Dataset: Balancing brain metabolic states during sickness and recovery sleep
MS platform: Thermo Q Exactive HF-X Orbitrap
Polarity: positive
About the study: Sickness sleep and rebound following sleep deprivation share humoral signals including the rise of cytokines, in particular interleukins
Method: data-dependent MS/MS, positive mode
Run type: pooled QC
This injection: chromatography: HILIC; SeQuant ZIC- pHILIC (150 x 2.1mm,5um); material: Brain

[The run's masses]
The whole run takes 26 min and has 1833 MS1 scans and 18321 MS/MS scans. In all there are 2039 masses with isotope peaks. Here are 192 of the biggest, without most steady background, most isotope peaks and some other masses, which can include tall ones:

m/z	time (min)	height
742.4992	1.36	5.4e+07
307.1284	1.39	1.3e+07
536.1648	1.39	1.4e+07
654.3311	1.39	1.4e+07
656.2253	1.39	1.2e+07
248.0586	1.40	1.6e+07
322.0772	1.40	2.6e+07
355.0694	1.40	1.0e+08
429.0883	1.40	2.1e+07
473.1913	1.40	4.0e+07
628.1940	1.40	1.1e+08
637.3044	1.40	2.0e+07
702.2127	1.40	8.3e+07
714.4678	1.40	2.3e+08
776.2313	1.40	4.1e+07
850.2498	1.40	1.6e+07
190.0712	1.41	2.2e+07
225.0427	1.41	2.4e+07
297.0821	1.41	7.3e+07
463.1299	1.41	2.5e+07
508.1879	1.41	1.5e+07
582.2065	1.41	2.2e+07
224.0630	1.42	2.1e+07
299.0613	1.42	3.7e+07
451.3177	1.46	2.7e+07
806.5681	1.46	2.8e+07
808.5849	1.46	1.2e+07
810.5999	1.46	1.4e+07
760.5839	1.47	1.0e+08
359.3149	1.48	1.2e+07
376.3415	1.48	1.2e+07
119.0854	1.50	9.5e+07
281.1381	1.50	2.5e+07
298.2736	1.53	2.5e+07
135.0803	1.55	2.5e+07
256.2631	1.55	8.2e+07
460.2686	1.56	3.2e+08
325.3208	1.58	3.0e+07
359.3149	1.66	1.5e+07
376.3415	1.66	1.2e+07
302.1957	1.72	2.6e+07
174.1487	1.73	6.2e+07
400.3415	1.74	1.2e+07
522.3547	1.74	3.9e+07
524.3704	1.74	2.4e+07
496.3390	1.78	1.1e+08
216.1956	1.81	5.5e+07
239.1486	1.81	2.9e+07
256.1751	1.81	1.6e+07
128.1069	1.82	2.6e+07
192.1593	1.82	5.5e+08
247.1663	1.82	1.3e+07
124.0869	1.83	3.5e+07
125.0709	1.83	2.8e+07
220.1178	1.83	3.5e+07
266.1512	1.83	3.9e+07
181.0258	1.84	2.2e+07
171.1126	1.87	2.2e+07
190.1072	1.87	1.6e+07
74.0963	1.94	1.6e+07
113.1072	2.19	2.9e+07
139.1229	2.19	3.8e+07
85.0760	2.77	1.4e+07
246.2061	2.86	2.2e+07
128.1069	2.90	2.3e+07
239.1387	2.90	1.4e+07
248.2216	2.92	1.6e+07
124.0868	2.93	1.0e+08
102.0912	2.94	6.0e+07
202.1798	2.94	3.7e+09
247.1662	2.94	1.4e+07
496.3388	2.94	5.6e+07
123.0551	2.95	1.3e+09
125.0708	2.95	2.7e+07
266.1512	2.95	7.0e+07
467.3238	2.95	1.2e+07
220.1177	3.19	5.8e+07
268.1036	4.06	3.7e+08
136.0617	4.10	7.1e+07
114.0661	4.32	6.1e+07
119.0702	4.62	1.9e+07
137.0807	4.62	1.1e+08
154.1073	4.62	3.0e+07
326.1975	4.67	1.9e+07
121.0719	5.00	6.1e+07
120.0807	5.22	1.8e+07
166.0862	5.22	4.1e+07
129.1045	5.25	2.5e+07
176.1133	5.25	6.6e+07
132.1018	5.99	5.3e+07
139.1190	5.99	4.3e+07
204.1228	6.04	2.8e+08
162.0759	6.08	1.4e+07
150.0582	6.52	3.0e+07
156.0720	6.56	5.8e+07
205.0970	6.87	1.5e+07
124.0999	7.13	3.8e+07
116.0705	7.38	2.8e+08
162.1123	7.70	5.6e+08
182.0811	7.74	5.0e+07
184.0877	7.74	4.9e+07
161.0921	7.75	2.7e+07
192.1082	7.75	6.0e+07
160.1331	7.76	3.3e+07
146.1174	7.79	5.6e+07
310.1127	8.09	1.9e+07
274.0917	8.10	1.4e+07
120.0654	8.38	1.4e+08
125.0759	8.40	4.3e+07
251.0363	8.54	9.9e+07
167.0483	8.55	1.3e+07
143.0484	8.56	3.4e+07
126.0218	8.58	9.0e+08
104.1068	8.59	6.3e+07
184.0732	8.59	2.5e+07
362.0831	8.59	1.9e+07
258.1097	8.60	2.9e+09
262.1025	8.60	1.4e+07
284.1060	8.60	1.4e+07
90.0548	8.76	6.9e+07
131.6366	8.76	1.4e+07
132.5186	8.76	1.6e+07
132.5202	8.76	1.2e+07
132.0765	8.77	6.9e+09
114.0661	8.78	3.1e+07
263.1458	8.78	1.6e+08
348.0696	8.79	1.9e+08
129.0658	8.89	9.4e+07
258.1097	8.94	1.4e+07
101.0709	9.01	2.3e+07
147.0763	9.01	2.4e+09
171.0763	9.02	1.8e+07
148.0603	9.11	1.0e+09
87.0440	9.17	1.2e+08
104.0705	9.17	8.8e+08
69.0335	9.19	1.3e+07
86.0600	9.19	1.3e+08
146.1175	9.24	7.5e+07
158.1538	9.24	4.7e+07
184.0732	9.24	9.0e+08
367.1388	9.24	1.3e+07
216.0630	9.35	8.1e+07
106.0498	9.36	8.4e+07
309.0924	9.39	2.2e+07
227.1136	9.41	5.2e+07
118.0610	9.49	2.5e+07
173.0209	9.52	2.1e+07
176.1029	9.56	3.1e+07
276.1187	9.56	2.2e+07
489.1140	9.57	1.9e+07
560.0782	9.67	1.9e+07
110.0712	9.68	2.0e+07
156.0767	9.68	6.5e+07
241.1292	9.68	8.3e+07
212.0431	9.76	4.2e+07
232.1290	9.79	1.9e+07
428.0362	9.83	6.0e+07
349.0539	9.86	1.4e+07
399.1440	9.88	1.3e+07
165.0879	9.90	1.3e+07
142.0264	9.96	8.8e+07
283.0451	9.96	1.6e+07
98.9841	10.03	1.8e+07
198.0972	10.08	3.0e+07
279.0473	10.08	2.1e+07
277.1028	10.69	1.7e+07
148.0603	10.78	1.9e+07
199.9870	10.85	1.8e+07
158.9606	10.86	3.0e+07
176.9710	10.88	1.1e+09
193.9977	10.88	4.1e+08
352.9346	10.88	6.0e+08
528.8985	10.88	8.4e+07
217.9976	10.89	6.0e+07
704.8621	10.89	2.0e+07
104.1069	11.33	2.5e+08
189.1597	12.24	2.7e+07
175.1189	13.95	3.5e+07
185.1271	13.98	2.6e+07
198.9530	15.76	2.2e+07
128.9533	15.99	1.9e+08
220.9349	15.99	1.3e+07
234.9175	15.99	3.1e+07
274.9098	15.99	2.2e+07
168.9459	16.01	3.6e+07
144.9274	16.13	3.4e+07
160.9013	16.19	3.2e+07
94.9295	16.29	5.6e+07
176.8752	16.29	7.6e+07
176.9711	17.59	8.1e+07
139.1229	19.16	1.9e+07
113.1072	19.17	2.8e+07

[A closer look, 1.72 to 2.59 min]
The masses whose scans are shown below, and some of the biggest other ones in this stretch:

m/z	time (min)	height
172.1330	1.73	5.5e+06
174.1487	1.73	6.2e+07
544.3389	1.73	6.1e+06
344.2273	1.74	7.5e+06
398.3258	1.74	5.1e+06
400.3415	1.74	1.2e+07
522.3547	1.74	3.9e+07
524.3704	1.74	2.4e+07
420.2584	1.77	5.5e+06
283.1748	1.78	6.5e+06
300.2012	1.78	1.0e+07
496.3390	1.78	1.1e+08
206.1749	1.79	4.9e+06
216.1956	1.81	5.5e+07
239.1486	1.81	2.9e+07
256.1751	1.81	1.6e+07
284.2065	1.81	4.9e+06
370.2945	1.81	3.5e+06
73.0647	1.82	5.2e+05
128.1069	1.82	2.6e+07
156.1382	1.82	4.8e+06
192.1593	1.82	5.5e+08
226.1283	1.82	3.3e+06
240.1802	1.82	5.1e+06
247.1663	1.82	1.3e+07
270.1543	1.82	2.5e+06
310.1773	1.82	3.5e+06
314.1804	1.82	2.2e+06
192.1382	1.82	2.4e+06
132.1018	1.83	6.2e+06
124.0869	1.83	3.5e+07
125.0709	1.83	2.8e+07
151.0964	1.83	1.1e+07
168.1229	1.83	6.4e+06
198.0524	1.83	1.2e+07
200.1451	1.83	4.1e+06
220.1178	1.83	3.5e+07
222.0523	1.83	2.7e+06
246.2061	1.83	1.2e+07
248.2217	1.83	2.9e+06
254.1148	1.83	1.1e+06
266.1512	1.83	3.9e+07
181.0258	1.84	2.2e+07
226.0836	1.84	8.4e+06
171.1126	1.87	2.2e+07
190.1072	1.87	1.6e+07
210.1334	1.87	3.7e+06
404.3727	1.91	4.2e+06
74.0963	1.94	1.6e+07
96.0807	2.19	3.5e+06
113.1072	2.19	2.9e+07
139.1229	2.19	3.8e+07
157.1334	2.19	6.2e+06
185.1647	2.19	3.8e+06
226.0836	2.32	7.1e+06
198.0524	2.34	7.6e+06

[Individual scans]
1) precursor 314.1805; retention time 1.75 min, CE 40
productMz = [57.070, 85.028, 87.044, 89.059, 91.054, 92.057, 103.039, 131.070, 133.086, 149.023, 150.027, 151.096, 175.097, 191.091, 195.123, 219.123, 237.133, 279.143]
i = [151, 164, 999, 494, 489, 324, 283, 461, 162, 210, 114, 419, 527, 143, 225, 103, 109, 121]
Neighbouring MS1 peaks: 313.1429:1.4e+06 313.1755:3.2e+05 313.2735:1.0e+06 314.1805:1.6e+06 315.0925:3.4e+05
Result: Best ion formula, uncertain: C12H28NO8+. Confidence 0.58.
Peak formulas, by exact mass: m/z 57.070 C4H9+; m/z 85.028 C4H5O2+; m/z 87.044 C4H7O2+; m/z 89.059 C4H9O2+; m/z 91.054 C7H7+; m/z 103.039 C4H7O3+; m/z 131.070 C6H11O3+; m/z 133.086 C6H13O3+; m/z 149.023 C8H5O3+; m/z 151.096 C6H15O4+; m/z 195.123 C8H19O5+; m/z 219.123 C10H19O5+; m/z 237.133 C10H21O6+ (C2H7NO2 lost); m/z 279.143 C12H23O7+ (H2O + NH3 lost)

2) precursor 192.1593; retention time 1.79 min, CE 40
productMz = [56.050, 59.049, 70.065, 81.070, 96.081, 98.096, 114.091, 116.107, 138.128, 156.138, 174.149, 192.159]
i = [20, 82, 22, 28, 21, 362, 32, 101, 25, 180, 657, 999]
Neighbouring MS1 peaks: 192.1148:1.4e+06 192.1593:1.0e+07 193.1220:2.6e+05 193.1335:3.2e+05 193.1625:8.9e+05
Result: Putatively Triisopropanolamine (C9H21NO3, [M+H]+): CC(O)CN(CC(C)O)CC(C)O.
Peak formulas, by exact mass: m/z 59.049 C3H7O+; m/z 81.070 C6H9+; m/z 96.081 C6H10N+; m/z 98.096 C6H12N+; m/z 114.091 C6H12NO+; m/z 116.107 C6H14NO+ (C3H8O2 lost); m/z 138.128 C9H16N+ (3 H2O lost); m/z 156.138 C9H18NO+ (2 H2O lost); m/z 174.149 C9H20NO2+ (H2O lost); m/z 192.159 precursor

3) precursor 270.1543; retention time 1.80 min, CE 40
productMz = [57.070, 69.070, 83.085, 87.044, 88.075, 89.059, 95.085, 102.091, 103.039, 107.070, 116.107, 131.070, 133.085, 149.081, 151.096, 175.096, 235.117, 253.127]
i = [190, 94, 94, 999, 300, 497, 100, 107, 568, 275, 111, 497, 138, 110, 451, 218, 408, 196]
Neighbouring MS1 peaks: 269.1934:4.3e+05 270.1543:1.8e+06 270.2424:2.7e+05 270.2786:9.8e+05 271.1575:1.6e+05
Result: Best ion formula, uncertain: C10H24NO7+. Confidence 0.76.
Peak formulas, by exact mass: m/z 57.070 C4H9+; m/z 69.070 C5H9+; m/z 83.085 C6H11+; m/z 87.044 C4H7O2+; m/z 89.059 C4H9O2+; m/z 95.085 C7H11+; m/z 103.039 C4H7O3+; m/z 107.070 C4H11O3+; m/z 131.070 C6H11O3+; m/z 133.085 C6H13O3+; m/z 149.081 C6H13O4+; m/z 151.096 C6H15O4+; m/z 175.096 C8H15O4+; m/z 235.117 C10H19O6+ (H2O + NH3 lost); m/z 253.127 C10H21O7+ (NH3 lost)

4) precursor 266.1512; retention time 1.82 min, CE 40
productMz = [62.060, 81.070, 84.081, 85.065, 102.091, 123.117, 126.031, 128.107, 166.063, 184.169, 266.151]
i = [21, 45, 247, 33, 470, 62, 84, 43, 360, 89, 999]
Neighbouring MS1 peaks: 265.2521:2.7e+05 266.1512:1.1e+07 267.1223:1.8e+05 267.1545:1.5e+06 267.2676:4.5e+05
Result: Ion formula C13H25KNO2+; adduct and structure open. This ion alone may not settle the call. Confidence 0.91.
Peak formulas, by exact mass: m/z 62.060 C2H8NO+; m/z 81.070 C6H9+; m/z 84.081 C5H10N+; m/z 85.065 C5H9O+; m/z 102.091 C5H12NO+; m/z 123.117 C9H15+; m/z 126.031 C4H9KNO+; m/z 128.107 C7H14NO+; m/z 166.063 C7H13KNO+; m/z 184.169 C11H22NO+ (C2H3KO lost); m/z 266.151 precursor

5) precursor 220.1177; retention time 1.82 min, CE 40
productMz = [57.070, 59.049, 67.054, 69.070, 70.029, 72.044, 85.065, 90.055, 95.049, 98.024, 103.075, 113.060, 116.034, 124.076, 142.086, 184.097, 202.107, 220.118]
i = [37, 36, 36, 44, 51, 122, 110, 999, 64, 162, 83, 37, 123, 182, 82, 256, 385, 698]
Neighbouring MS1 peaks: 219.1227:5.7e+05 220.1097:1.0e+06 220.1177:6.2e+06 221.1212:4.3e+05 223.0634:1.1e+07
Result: Likely formula C9H17NO5 ([M+H]+, ion C9H18NO5+). Confidence 1.00.
Peak formulas, by exact mass: m/z 69.070 C5H9+; m/z 70.029 C3H4NO+; m/z 72.044 C3H6NO+; m/z 85.065 C5H9O+; m/z 90.055 C3H8NO2+; m/z 95.049 C6H7O+; m/z 98.024 C4H4NO2+; m/z 103.075 C5H11O2+; m/z 116.034 C4H6NO3+; m/z 124.076 C7H10NO+; m/z 142.086 C7H12NO2+ (C2H6O3 lost); m/z 184.097 C9H14NO3+ (2 H2O lost); m/z 202.107 C9H16NO4+ (H2O lost); m/z 220.118 precursor
Chance of each structure for C9H17NO5 [M+H]+: pantothenic acid, CC(C)(CO)C(O)C(=O)NCCC(=O)O 0.43; something else 0.57

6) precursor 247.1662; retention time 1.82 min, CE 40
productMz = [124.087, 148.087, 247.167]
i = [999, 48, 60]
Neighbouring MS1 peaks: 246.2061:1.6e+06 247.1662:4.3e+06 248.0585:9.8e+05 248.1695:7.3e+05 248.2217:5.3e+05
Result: Best ion formula, uncertain: C12H19N6+. Confidence 0.74.
Peak formulas, by exact mass: m/z 124.087 C6H10N3+; m/z 148.087 C8H10N3+ (C4H9N3 lost); m/z 247.167 precursor

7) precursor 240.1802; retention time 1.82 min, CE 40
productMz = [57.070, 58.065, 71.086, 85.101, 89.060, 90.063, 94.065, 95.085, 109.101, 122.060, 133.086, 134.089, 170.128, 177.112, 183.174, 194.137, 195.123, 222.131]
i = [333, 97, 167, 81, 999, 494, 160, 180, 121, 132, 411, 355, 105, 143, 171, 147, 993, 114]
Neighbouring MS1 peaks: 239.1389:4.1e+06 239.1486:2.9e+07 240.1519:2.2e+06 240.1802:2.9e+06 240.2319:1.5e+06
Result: Tentatively 3,6,9,12-Tetraoxatetradecan-1-ol, CCOCCOCCOCCOCCO (C10H22O5, [M+NH4]+). This spectrum alone may not be enough to confirm it. Confidence 0.50. The spectrum may be mixed.
Peak formulas, by exact mass: m/z 57.070 C4H9+; m/z 71.086 C5H11+; m/z 85.101 C6H13+; m/z 89.060 C4H9O2+; m/z 95.085 C7H11+; m/z 109.101 C8H13+; m/z 177.112 C8H17O4+; m/z 195.123 C8H19O5+ (C2H7N lost)
Chance of each structure for C10H22O5 [M+NH4]+: 3,6,9,12-Tetraoxatetradecan-1-ol, CCOCCOCCOCCOCCO 0.50; something else 0.50

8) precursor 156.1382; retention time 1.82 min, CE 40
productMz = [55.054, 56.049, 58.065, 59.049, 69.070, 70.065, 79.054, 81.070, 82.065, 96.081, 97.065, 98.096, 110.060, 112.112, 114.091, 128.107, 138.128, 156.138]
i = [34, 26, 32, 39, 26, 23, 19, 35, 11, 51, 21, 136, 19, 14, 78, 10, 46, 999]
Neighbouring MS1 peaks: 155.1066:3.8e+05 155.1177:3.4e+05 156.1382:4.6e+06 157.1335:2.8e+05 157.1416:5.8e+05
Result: Comes out with scan 2, and together they fit one molecule, C9H21NO3, as [M+H]+ there and [M+H-2H2O]+ here. That would make the ion C9H18NO+.
Peak formulas, by exact mass: m/z 55.054 C4H7+; m/z 56.049 C3H6N+; m/z 58.065 C3H8N+ (C6H10O lost); m/z 59.049 C3H7O+ (C6H11N lost); m/z 69.070 C5H9+ (C4H9NO lost); m/z 70.065 C4H8N+ (C5H10O lost); m/z 79.054 C6H7+; m/z 81.070 C6H9+ (C3H9NO lost); m/z 82.065 C5H8N+ (C4H10O lost); m/z 96.081 C6H10N+ (C3H8O lost); m/z 97.065 C6H9O+ (C3H9N lost); m/z 98.096 C6H12N+ (C3H6O lost); m/z 112.112 C7H14N+ (C2H4O lost); m/z 114.091 C6H12NO+ (C3H6 lost); m/z 128.107 C7H14NO+ (C2H4 lost); m/z 138.128 C9H16N+ (H2O lost); m/z 156.138 precursor

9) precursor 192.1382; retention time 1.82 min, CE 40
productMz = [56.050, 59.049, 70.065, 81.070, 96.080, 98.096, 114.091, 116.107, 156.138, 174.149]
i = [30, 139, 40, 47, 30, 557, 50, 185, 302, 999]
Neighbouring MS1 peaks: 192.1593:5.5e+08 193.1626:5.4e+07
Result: Small ions: 98.096 C6H12N+, 59.049 C3H7O+. No confident formula. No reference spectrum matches. The spectrum may be mixed.

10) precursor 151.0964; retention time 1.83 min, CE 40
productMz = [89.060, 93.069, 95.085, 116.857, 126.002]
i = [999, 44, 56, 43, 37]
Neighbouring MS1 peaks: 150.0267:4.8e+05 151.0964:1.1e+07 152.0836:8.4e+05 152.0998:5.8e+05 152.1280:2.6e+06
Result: Likely formula C6H14O4 ([M+H]+, ion C6H15O4+). Confidence 0.78.
Peak formulas, by exact mass: m/z 89.060 C4H9O2+ (C2H6O2 lost)
Chance of each structure for C6H14O4 [M+H]+: Triethylene glycol, OCCOCCOCCO 0.41; something else 0.59

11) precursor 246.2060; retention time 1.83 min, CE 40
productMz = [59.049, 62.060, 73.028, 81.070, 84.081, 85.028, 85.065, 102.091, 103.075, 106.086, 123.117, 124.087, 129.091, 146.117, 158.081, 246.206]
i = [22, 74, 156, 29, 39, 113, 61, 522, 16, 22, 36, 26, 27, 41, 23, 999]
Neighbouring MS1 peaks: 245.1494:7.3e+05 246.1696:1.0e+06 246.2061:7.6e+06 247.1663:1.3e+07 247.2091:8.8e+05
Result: Likely CC1(C)CC(OCCO)CC(C)(C)N1CCO (C13H27NO3, [M+H]+). Confidence 0.71.
Peak formulas, by exact mass: m/z 59.049 C3H7O+; m/z 62.060 C2H8NO+; m/z 73.028 C3H5O2+; m/z 81.070 C6H9+; m/z 84.081 C5H10N+ tetrahydropyridinium (piperidine type); m/z 85.028 C4H5O2+; m/z 85.065 C5H9O+; m/z 102.091 C5H12NO+; m/z 106.086 C4H12NO2+; m/z 123.117 C9H15+; m/z 129.091 C7H13O2+; m/z 146.117 C7H16NO2+; m/z 246.206 precursor
Chance of each structure for C13H27NO3 [M+H]+: CC1(C)CC(OCCO)CC(C)(C)N1CCO 0.71; 1,3-bis(2-hydroxyethyl)-2,2,6,6-tetramethylpiperidin-4-ol, CC1(C)CC(O)C(CCO)C(C)(C)N1CCO 0.03; something else 0.26

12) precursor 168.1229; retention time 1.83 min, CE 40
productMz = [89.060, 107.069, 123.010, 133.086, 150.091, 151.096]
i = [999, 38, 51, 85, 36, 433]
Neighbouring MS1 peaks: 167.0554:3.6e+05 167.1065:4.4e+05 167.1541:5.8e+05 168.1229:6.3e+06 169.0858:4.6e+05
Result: Elutes with scan 10, and the two masses fit one molecule, C6H14O4, as [M+H]+ there and [M+NH4]+ here. Tentatively Triethylene glycol, OCCOCCOCCO (C6H14O4, [M+NH4]+). Confidence 0.52.
Peak formulas, by exact mass: m/z 89.060 C4H9O2+; m/z 133.086 C6H13O3+ (H2O + NH3 lost); m/z 151.096 C6H15O4+ (NH3 lost)
Chance of each structure for C6H14O4 [M+NH4]+: Triethylene glycol, OCCOCCOCCO 0.52; something else 0.48

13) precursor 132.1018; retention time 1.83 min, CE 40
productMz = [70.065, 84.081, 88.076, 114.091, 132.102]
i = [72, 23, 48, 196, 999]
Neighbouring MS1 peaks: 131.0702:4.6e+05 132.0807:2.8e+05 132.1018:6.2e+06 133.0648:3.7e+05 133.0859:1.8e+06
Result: Likely 4-(2-Hydroxyethyl)morpholine, OCCN1CCOCC1 or a close isomer (C6H13NO2, [M+H]+). Confidence 0.75.
Peak formulas, by exact mass: m/z 70.065 C4H8N+ (C2H6O2 lost); m/z 84.081 C5H10N+ (CH4O2 lost); m/z 88.076 C4H10NO+ (C2H4O lost); m/z 114.091 C6H12NO+ (H2O lost); m/z 132.102 precursor
Chance of each structure for C6H13NO2 [M+H]+: 4-(2-Hydroxyethyl)morpholine, OCCN1CCOCC1 0.39; something else 0.61

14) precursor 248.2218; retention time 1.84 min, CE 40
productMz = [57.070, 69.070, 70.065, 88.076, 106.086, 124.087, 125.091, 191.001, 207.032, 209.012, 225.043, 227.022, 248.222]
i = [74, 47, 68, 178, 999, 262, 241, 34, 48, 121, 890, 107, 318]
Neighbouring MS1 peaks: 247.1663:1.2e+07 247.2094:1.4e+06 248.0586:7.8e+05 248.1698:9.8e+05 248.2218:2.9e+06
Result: Ion formula C13H30NO3+; adduct and structure open. Some main peaks are unassigned, so the spectrum may be mixed.

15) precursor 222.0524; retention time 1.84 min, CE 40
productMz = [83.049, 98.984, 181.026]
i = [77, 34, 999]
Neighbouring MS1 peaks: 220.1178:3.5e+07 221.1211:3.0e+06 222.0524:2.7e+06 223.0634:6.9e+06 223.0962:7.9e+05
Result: Best ion formula, uncertain: C7H13NO5P+. Confidence 0.80.
Peak formulas, by exact mass: m/z 83.049 C5H7O+; m/z 181.026 C5H10O5P+ (C2H3N lost)

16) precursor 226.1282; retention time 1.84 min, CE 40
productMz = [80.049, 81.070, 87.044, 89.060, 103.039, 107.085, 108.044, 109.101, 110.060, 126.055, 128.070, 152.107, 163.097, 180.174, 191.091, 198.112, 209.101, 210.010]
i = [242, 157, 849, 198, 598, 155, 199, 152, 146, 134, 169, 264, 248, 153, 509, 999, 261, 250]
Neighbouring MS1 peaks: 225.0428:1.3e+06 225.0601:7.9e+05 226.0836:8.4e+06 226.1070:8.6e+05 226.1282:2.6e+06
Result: Best ion formula, uncertain: C8H20NO6+. Confidence 0.80. The spectrum may be mixed.
Peak formulas, by exact mass: m/z 80.049 C5H6N+; m/z 81.070 C6H9+; m/z 87.044 C4H7O2+; m/z 89.060 C4H9O2+; m/z 103.039 C4H7O3+; m/z 108.044 C6H6NO+; m/z 110.060 C6H8NO+; m/z 126.055 C6H8NO2+; m/z 128.070 C6H10NO2+; m/z 163.097 C7H15O4+ (CH5NO2 lost); m/z 191.091 C8H15O5+ (H2O + NH3 lost); m/z 209.101 C8H17O6+ (NH3 lost)

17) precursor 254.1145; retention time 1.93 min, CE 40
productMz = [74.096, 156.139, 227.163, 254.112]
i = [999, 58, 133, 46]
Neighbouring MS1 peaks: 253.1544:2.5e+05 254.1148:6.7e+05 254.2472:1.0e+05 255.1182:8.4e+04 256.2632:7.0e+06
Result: Small ions: 74.096 C4H12N+. Candidate ion formulas, none certain: C9H21NO5P+, score 0.26. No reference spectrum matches.

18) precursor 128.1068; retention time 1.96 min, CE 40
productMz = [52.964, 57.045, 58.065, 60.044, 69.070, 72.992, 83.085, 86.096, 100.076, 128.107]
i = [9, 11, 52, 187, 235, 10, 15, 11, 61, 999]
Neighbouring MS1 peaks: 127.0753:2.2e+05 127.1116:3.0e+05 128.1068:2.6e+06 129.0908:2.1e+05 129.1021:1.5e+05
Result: Ion formula C7H14NO+; adduct and structure open. Confidence 1.00.
Peak formulas, by exact mass: m/z 58.065 C3H8N+ (C4H6O lost); m/z 60.044 C2H6NO+ (C5H8 lost); m/z 69.070 C5H9+ (C2H5NO lost); m/z 83.085 C6H11+ (CH3NO lost); m/z 86.096 C5H12N+ (C2H2O lost); m/z 100.076 C5H10NO+ (C2H4 lost); m/z 128.107 precursor

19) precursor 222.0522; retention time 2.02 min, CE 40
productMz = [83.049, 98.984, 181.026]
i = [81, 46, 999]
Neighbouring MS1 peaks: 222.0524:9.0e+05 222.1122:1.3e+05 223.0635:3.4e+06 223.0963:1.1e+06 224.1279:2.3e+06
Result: Best ion formula, uncertain: C7H13NO5P+. A better scan would help confirm this. Confidence 0.78.
Peak formulas, by exact mass: m/z 83.049 C5H7O+; m/z 98.984 H4O4P+; m/z 181.026 C5H10O5P+ (C2H3N lost)

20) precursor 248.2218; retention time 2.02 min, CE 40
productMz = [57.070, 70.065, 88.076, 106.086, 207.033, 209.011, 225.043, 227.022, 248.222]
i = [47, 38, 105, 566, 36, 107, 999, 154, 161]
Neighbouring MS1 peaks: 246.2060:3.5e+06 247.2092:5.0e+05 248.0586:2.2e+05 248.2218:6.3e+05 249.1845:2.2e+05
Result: Ion formula C13H30NO3+; adduct and structure open. A better scan would help confirm this. Some main peaks are unassigned, so the spectrum may be mixed.

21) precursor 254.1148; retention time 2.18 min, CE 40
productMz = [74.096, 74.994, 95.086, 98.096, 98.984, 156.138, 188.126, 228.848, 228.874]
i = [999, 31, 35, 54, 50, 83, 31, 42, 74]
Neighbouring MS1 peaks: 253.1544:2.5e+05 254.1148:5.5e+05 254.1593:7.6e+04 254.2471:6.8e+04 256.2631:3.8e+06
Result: Candidate ion formulas, none certain: C9H21NO5P+, score 0.69. If C9H21NO5P+: fragments: 156.138 C9H18NO+, 98.984 H4O4P+, 98.096 C6H12N+, 74.096 C4H12N+. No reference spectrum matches.

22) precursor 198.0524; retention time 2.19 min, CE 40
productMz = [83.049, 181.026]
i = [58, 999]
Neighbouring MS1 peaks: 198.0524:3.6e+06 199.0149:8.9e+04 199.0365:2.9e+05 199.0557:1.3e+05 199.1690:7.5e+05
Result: Ion formula C5H13NO5P+; adduct and structure open. Confidence 0.99.
Peak formulas, by exact mass: m/z 83.049 C5H7O+; m/z 181.026 C5H10O5P+ (NH3 lost)
Chance of each structure for C5H9O5P [M+NH4]+: O=P12OCC(CO)(CO1)CO2 0.22; something else 0.78

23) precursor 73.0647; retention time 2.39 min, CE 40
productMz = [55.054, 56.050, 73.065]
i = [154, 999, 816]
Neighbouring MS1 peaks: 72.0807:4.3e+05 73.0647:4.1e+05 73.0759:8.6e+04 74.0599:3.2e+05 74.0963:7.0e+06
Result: Likely formula C4H8O ([M+H]+, ion C4H9O+).

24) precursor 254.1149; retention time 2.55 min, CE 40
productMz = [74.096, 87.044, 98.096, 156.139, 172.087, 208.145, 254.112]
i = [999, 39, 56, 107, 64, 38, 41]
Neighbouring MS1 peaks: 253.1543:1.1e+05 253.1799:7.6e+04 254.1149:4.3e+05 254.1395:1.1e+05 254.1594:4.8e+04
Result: Losses from the precursor: H3PO4 to 156.139. Small ions: 98.096 C6H12N+, 74.096 C4H12N+. Candidate ion formulas, none certain: C9H21NO5P+, score 0.31. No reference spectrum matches.

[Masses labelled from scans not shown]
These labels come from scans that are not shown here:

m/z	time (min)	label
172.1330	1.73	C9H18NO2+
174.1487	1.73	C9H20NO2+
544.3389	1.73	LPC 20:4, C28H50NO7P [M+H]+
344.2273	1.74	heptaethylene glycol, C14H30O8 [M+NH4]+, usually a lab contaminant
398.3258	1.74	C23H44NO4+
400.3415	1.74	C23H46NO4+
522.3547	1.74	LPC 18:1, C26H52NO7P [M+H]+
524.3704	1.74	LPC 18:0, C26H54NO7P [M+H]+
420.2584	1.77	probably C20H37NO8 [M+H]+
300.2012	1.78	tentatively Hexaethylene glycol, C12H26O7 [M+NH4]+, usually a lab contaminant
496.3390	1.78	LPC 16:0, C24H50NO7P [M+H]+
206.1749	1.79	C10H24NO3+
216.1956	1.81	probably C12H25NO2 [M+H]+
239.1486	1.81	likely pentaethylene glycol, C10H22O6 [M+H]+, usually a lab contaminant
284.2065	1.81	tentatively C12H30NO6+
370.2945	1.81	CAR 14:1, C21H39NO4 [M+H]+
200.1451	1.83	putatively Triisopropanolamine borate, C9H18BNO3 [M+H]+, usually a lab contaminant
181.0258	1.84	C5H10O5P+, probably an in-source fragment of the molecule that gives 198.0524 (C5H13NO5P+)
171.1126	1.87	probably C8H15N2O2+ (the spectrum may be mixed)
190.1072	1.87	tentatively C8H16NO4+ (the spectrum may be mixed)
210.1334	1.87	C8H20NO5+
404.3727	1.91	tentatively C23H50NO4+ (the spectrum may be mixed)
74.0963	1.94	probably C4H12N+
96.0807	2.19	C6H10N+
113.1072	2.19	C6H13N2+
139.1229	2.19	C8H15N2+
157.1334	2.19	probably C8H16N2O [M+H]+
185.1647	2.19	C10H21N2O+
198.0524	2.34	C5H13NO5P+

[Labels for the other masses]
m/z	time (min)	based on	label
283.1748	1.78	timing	probably [M+H]+ of the molecule that gives 300.2012 (tentatively Hexaethylene glycol), usually a lab contaminant
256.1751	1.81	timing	probably [M+NH4]+ of the molecule that gives 239.1486 (likely pentaethylene glycol), usually a lab contaminant
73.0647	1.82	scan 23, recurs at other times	probably C4H8O [M+H]+ (perhaps background, or a peak's tail)
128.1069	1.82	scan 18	C7H14NO+
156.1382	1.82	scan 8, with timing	probably [M+H-2H2O]+ of the molecule that gives 192.1593 (putatively Triisopropanolamine), usually a lab contaminant
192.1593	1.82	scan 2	putatively Triisopropanolamine, C9H21NO3 [M+H]+, usually a lab contaminant
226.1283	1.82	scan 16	tentatively C8H20NO6+ (the spectrum may be mixed), in a PEG-type series, so probably a contaminant
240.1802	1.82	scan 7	tentatively 3,6,9,12-Tetraoxatetradecan-1-ol, C10H22O5 [M+NH4]+ (the spectrum may be mixed), usually a lab contaminant
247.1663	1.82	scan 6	tentatively C12H19N6+
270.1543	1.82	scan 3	tentatively C10H24NO7+, in a PEG-type series, so probably a contaminant
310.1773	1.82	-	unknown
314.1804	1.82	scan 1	tentatively C12H28NO8+, in a PEG-type series, so probably a contaminant
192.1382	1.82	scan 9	unknown
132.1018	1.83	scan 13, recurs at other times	likely 4-(2-Hydroxyethyl)morpholine or an isomer, C6H13NO2 [M+H]+, usually a lab contaminant (perhaps background, or a peak's tail)
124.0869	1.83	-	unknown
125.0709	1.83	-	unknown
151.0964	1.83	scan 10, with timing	probably [M+H]+ of the molecule that gives 168.1229 (tentatively Triethylene glycol), usually a lab contaminant
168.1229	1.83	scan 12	tentatively Triethylene glycol, C6H14O4 [M+NH4]+, usually a lab contaminant
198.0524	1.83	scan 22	C5H13NO5P+
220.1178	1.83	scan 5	probably C9H17NO5 [M+H]+
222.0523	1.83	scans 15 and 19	tentatively C7H13NO5P+
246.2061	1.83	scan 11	likely CC1(C)CC(OCCO)CC(C)(C)N1CCO, C13H27NO3 [M+H]+, usually a lab contaminant
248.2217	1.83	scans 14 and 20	probably C13H30NO3+ (the spectrum may be mixed)
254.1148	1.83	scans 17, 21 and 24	unknown
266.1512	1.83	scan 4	probably C13H25KNO2+
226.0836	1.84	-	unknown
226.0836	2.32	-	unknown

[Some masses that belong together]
- At 1.78 min, 2 masses probably come from one molecule, tentatively Hexaethylene glycol (C12H26O7), usually a lab contaminant: 300.2012 [M+NH4]+ and 283.1748 [M+H]+.
- At 1.81 min, 2 masses probably come from one molecule, likely pentaethylene glycol (C10H22O6), usually a lab contaminant: 239.1486 [M+H]+ and 256.1751 [M+NH4]+.
- At 1.82 min, 2 masses probably come from one molecule, putatively Triisopropanolamine (C9H21NO3), usually a lab contaminant: 192.1593 [M+H]+ and 156.1382 [M+H-2H2O]+.
- At 1.83 min, 2 masses probably come from one molecule, tentatively Triethylene glycol (C6H14O4), usually a lab contaminant: 168.1229 [M+NH4]+ and 151.0964 [M+H]+.